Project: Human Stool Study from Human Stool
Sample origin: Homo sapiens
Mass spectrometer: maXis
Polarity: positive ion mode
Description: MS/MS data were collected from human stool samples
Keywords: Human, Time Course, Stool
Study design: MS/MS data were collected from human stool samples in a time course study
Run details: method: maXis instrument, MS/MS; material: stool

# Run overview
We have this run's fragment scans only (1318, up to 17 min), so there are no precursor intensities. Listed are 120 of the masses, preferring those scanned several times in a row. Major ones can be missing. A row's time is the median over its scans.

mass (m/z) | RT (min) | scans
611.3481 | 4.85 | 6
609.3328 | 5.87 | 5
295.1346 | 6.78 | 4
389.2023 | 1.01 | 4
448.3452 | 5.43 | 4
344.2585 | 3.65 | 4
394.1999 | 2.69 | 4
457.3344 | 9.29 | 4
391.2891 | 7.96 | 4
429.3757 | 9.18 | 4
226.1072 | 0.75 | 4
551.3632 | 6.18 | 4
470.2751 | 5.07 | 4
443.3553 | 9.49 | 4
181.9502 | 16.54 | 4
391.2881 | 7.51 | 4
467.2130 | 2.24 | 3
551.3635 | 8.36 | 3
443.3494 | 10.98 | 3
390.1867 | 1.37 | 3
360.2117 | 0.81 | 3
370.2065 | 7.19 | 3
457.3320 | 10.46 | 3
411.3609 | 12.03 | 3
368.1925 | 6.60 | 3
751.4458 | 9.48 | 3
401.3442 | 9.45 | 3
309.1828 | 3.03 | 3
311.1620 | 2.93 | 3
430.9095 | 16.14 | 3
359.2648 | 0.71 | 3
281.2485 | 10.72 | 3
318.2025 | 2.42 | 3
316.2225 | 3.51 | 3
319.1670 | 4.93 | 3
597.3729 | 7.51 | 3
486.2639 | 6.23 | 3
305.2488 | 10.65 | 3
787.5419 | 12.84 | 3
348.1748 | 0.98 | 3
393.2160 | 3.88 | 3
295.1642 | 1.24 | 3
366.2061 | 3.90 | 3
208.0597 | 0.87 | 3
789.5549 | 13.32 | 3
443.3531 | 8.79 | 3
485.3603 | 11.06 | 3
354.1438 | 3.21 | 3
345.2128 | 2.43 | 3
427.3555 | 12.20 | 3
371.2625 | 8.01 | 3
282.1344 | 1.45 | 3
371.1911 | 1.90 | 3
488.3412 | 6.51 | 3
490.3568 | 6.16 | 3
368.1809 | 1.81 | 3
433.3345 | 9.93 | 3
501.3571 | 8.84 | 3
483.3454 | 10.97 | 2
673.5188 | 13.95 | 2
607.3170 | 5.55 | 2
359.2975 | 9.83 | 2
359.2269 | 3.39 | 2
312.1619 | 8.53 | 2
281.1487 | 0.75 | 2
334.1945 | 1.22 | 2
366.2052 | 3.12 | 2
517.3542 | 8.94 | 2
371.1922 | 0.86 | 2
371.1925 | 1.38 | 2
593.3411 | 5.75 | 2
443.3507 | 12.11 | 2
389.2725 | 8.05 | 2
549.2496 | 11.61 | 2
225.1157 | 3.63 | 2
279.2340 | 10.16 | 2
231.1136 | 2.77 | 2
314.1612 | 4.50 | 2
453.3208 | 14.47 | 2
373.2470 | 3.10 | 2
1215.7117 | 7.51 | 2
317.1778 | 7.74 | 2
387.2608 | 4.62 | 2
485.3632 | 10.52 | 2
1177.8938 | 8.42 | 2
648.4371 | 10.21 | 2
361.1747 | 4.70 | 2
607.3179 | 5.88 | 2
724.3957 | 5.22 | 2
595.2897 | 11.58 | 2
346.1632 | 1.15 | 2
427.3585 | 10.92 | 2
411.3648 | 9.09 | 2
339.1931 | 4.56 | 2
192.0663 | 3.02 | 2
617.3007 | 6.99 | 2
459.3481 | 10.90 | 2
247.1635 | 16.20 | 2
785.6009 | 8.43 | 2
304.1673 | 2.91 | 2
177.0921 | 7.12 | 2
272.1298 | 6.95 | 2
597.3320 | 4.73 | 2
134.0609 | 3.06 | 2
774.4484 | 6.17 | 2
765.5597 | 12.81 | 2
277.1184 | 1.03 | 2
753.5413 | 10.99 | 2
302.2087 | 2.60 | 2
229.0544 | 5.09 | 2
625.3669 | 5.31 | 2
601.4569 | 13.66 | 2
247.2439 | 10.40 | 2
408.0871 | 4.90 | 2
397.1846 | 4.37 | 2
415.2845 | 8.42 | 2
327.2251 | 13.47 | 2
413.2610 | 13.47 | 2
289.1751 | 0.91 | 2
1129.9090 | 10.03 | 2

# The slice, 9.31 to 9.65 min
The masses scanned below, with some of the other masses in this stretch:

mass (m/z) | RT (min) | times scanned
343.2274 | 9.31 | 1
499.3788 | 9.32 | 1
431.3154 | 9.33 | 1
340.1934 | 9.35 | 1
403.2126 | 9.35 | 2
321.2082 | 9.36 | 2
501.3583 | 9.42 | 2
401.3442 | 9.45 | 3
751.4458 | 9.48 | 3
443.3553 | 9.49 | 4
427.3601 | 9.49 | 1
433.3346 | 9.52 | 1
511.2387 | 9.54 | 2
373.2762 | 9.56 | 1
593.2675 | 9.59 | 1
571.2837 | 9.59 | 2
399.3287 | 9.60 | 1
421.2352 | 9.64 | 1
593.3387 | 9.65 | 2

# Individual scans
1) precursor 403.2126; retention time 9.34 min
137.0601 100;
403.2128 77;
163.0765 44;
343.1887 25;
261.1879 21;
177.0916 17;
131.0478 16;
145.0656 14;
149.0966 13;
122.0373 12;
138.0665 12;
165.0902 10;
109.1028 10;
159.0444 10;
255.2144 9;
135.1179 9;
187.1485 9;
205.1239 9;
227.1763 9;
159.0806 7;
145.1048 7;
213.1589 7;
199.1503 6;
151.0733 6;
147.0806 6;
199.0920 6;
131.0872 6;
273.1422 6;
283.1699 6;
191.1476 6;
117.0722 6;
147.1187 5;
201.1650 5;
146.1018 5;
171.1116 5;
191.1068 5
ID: Precursor loses C2H4O2 to 343.1887. Small ions: 135.1179 C10H15+.

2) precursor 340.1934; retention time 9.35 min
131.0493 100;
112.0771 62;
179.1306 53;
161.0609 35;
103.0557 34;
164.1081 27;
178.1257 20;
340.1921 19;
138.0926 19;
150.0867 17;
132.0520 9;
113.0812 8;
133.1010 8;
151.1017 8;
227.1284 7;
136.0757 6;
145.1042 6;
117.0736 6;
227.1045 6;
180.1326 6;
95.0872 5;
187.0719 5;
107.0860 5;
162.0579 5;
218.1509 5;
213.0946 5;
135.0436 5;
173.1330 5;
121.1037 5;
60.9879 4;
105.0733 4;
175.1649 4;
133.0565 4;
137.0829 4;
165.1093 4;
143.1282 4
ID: Composition C21H26NO3+; not identified further.
Annotated peaks:
  340.1921 C21H26NO3+ (precursor)
  179.1306 C11H17NO+•
  173.1330 C13H17+
  164.1081 C10H14NO+
  161.0609 C10H9O2+
  138.0926 C8H12NO+
  136.0757 C8H10NO+
  133.1010 C10H13+
  131.0493 C9H7O+
  112.0771 C6H10NO+
  107.0860 C8H11+
  103.0557 C8H7+

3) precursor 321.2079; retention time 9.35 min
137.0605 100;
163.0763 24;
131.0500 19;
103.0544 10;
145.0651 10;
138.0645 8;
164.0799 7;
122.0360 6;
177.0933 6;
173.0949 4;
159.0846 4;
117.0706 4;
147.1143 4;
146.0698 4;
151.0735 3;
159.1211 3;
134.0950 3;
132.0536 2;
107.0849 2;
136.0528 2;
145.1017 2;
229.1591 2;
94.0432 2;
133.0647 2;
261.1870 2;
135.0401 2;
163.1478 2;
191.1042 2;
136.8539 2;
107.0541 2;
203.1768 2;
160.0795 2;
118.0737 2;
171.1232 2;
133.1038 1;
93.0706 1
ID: Composition C19H29O4+; not identified further.
Annotated peaks:
  163.0763 C10H11O2+
  145.0651 C10H9O+
  137.0605 C8H9O2+
  131.0500 C9H7O+
  103.0544 C8H7+

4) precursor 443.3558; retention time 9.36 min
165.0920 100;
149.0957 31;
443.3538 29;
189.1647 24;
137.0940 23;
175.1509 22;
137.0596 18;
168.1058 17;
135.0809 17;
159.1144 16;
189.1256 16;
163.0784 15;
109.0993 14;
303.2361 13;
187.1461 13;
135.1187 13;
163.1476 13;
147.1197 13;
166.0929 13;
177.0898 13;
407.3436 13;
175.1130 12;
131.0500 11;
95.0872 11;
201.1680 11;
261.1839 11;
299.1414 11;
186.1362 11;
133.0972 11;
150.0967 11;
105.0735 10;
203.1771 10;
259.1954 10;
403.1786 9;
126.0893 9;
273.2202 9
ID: Composition C29H47O3+; not identified further.

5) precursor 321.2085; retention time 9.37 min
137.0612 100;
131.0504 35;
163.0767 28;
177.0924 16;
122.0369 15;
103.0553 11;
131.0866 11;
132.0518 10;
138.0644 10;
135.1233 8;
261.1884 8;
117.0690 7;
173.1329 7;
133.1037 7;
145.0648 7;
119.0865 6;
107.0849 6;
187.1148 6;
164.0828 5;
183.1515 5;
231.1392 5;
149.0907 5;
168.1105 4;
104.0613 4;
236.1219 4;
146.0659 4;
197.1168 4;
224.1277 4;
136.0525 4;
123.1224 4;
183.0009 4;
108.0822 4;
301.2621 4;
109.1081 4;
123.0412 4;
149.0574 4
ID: Composition C19H29O4+; not identified further.
Annotated peaks:
  231.1392 C15H19O2+ (C4H10O2 lost)
  197.1168 C11H17O3+
  177.0924 C11H13O2+
  173.1329 C13H17+
  163.0767 C10H11O2+
  145.0648 C10H9O+
  137.0612 C8H9O2+
  131.0866 C10H11+
  131.0504 C9H7O+
  122.0369 C7H6O2+•
  119.0865 C9H11+
  103.0553 C8H7+

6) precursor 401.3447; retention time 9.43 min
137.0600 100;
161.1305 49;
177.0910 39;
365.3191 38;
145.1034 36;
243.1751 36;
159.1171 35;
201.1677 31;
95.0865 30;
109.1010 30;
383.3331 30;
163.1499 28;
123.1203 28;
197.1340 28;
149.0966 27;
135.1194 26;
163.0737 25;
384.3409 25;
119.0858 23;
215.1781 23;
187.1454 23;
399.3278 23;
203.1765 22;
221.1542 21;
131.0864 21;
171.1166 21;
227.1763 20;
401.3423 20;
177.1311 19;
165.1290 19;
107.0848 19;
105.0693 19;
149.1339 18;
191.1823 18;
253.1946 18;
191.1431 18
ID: Composition C27H45O2+; not identified further.
Annotated peaks:
  401.3423 C27H45O2+ (precursor)
  384.3409 C27H44O+•
  383.3331 C27H43O+ (H2O lost)
  243.1751 C17H23O+
  221.1542 C14H21O2+
  197.1340 C15H17+
  191.1431 C13H19O+
  177.0910 C11H13O2+
  171.1166 C13H15+
  165.1290 C11H17O+
  163.1499 C12H19+
  159.1171 C12H15+
  149.1339 C11H17+
  149.0966 C10H13O+
  137.0600 C8H9O2+
  131.0864 C10H11+
  119.0858 C9H11+
  109.1010 C8H13+
  95.0865 C7H11+

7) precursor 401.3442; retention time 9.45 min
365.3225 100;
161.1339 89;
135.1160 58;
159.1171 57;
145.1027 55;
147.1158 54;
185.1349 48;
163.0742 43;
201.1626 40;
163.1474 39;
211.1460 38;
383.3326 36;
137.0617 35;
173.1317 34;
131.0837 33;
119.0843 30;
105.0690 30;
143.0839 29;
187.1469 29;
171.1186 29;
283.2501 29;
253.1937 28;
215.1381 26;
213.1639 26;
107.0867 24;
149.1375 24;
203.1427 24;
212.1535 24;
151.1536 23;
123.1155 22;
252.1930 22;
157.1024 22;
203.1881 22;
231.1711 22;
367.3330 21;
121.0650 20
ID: Composition C27H45O2+; not identified further. A better scan would help confirm this.

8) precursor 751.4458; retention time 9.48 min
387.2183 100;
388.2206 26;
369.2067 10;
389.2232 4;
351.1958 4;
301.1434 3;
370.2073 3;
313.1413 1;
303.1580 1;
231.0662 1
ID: Ion formula probably C42H64NaO10+.

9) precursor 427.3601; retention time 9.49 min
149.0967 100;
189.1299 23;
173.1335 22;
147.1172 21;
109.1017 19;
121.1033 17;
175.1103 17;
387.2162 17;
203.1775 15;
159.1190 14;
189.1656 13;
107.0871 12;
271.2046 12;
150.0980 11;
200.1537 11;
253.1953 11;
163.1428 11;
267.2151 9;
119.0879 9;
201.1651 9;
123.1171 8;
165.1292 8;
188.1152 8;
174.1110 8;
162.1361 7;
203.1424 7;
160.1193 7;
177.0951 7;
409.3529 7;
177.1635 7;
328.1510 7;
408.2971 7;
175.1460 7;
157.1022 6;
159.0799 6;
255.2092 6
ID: Composition C29H47O2+; not identified further.
Chance of each structure for C29H46O2 [M+H]+:
  Cholesta-3,5-dien-3-ol acetate, CC(=O)OC1=CC2=CCC3C(CCC4(C)C(C(C)CCCC(C)C)CCC34)C2(C)CC1: 0.19
  7-Oxostigmasterol, CCC(C=CC(C)C1CCC2C3C(=O)C=C4CC(O)CCC4(C)C3CCC12C)C(C)C: 0.08
  something else: 0.73
Annotated peaks:
  253.1953 C19H25+
  201.1651 C15H21+
  189.1656 C14H21+
  177.1635 C13H21+
  173.1335 C13H17+
  165.1292 C11H17O+
  157.1022 C12H13+
  149.0967 C10H13O+
  147.1172 C11H15+
  123.1171 C9H15+
  109.1017 C8H13+

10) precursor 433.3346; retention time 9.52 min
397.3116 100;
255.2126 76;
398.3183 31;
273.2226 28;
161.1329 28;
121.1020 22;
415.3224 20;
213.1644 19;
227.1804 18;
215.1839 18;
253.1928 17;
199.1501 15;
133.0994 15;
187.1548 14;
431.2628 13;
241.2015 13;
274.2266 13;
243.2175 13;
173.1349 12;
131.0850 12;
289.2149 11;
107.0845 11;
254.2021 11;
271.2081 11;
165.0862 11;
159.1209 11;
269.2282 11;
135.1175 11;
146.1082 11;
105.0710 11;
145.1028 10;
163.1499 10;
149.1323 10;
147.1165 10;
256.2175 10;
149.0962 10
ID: [M+H-H2O]+ of C27H46O5; probably trihydroxycholestanoic acid, CC(CCCC(C)C1CCC2C3C(O)CC4CC(O)CCC4(C)C3CC(O)C12C)C(=O)O or a near isomer.
Chance of each structure:
  trihydroxycholestanoic acid, CC(CCCC(C)C1CCC2C3C(O)CC4CC(O)CCC4(C)C3CC(O)C12C)C(=O)O as [M+H-H2O]+: 0.13
  3beta,7alpha-Dihydroxy-5-cholestenoate, CC(CCCC(C)C1CCC2C3C(O)C=C4CC(O)CCC4(C)C3CCC12C)C(=O)O as [M+H]+: 0.04
  3beta,4beta-dihydroxycholest-5-en-26-oate, CC(CCCC(C)C1CCC2C3CC=C4C(O)C(O)CCC4(C)C3CCC12C)C(=O)O as [M+H]+: 0.04
  something else: 0.79
Annotated peaks:
  415.3224 C27H43O3+ (H2O lost)
  398.3183 C27H42O2+•
  397.3116 C27H41O2+ (2 H2O lost)
  273.2226 C19H29O+
  271.2081 C19H27O+
  269.2282 C20H29+
  255.2126 C19H27+
  227.1804 C17H23+
  213.1644 C16H21+
  199.1501 C15H19+
  161.1329 C12H17+
  149.1323 C11H17+
  149.0962 C10H13O+
  147.1165 C11H15+
  145.1028 C11H13+
  135.1175 C10H15+
  121.1020 C9H13+
  105.0710 C8H9+

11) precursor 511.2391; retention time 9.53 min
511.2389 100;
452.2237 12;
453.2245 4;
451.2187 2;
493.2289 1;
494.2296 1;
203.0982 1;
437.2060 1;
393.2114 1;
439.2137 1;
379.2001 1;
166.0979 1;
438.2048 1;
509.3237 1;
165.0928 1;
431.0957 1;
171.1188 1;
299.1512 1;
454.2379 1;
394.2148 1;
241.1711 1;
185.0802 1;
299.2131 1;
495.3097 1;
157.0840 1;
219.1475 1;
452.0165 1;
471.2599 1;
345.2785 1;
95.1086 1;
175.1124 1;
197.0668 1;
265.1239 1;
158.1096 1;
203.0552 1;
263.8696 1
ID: Precursor loses H2O to 493.2289, C2H4O2 to 451.2187. Small ions: 166.0979 C8H12N3O+.

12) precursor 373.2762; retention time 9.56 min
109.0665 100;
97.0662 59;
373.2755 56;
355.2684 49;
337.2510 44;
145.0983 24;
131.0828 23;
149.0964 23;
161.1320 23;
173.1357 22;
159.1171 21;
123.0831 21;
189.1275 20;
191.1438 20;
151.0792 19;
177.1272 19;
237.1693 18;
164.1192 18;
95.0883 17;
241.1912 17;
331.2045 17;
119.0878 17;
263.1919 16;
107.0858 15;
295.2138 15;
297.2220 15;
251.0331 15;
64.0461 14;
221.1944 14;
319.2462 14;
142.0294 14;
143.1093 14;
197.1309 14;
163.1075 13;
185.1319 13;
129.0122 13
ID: Ion formula probably C24H37O3+. A better scan would help confirm this. Some main peaks are unassigned, so the spectrum may be mixed.

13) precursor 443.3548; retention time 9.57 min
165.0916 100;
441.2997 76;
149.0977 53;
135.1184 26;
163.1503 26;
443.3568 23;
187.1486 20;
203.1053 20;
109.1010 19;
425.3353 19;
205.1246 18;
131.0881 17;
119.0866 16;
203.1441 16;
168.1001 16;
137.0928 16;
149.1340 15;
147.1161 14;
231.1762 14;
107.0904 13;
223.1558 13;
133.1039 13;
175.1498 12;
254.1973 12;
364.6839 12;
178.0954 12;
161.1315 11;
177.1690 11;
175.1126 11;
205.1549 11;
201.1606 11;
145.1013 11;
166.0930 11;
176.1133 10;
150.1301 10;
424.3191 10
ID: Composition C29H47O3+; not identified further.

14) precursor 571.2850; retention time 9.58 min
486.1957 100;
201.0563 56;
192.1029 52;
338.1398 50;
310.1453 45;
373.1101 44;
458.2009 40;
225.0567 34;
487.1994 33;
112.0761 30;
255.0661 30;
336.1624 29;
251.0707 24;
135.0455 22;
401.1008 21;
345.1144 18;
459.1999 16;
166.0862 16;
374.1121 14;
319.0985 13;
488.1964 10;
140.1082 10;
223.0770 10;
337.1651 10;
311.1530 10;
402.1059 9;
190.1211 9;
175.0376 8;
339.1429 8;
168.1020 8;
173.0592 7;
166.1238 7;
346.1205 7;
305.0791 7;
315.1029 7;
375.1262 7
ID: Composition C34H39N2O6+; not identified further.
Annotated peaks:
  488.1964 C28H28N2O6+•
  459.1999 C32H27O3+
  375.1262 C23H19O5+
  373.1101 C23H17O5+
  345.1144 C22H17O4+
  338.1398 C20H20NO4+
  336.1624 C21H22NO3+
  319.0985 C20H15O4+
  315.1029 C21H15O3+
  310.1453 C19H20NO3+
  305.0791 C14H13N2O6+
  255.0661 C15H11O4+
  251.0707 C16H11O3+
  225.0567 C14H9O3+
  223.0770 C15H11O2+
  201.0563 C12H9O3+
  192.1029 C11H14NO2+
  168.1020 C9H14NO2+
  166.1238 C10H16NO+
  166.0862 C9H12NO2+
  140.1082 C8H14NO+
  135.0455 C8H7O2+
  112.0761 C6H10NO+

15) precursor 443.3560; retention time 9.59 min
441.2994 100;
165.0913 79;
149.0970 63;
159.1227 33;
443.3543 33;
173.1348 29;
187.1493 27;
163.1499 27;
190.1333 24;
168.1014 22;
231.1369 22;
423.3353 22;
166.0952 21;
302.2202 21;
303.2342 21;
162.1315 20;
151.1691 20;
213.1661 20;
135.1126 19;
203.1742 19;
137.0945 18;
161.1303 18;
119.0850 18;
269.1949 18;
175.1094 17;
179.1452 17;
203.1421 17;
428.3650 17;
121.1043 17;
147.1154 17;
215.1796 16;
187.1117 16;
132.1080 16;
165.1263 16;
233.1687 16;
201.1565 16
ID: Ion formula probably C29H47O3+. Some main peaks are unassigned, so the spectrum may be mixed.

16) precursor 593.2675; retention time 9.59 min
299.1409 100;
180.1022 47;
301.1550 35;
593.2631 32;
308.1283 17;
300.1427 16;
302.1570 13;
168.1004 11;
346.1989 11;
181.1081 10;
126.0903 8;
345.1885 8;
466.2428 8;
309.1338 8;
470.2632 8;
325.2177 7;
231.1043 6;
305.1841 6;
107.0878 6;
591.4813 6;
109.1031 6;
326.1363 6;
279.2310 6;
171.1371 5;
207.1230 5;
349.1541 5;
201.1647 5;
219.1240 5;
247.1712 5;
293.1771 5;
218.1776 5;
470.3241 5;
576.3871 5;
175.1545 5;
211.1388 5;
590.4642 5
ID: [M+Na]+ of C34H38N2O6; a weak lead is O=C(C1C=CC(c2ccc3c(c2)OCO3)C(C=Cc2ccc3c(c2)OCO3)C1C(=O)N1CCCCC1)N1CCCCC1 or something close to it. This ion alone may not settle the call.
Annotated peaks:
  593.2631 C34H38N2NaO6+ (precursor)
  346.1989 C18H29NNaO4+
  345.1885 C24H25O2+
  326.1363 C17H21NNaO4+
  325.2177 C22H29O2+
  305.1841 C15H26N2NaO3+
  293.1771 C17H25O4+
  247.1712 C16H23O2+
  219.1240 C10H19O5+
  207.1230 C9H19O5+
  201.1647 C15H21+
  180.1022 C10H14NO2+
  168.1004 C7H15NNaO2+
  126.0903 C5H13NNaO+

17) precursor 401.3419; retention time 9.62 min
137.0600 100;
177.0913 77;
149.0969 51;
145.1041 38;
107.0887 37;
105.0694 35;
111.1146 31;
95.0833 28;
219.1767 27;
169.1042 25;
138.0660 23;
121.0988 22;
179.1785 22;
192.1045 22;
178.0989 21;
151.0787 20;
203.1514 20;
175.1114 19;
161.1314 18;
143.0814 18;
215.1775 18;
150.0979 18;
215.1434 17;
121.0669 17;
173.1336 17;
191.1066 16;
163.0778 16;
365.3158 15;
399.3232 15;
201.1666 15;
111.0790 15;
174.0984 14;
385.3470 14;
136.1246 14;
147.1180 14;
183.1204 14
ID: Ion formula probably C27H45O2+. A better scan would help confirm this.

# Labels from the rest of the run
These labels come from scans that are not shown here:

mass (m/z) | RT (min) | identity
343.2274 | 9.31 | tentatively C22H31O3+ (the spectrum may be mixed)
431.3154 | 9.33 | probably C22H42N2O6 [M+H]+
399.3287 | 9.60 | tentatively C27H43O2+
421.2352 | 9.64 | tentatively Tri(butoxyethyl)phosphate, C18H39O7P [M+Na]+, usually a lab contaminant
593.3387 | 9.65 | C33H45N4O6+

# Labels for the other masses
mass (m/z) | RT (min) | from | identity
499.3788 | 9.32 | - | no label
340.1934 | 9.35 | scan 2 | C21H26NO3+
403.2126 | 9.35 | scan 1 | no label
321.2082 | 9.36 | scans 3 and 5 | C19H29O4+
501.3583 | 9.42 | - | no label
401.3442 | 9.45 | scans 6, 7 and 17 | C27H45O2+
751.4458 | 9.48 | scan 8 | tentatively C42H64NaO10+
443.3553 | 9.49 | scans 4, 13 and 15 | probably C29H47O3+
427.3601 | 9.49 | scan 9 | C29H47O2+
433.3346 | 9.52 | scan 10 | likely trihydroxycholestanoic acid or an isomer, C27H46O5 [M+H-H2O]+
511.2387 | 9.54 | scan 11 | no label
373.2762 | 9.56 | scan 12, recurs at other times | tentatively C24H37O3+ (the spectrum may be mixed) (perhaps background, or a peak's tail)
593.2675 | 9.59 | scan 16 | tentatively O=C(C1C=CC(c2ccc3c(c2)OCO3)C(C=Cc2ccc3c(c2)OCO3)C1C(=O)N1CCCCC1)N1CCCCC1 or an isomer, C34H38N2O6 [M+Na]+
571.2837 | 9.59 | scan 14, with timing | probably [M+H]+ of the molecule that gives 593.2675 (C34H38N2O6)

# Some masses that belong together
- At 9.59 min, 2 masses probably come from one molecule, tentatively O=C(C1C=CC(c2ccc3c(c2)OCO3)C(C=Cc2ccc3c(c2)OCO3)C1C(=O)N1CCCCC1)N1CCCCC1 or an isomer (C34H38N2O6): 593.2675 [M+Na]+ and 571.2837 [M+H]+.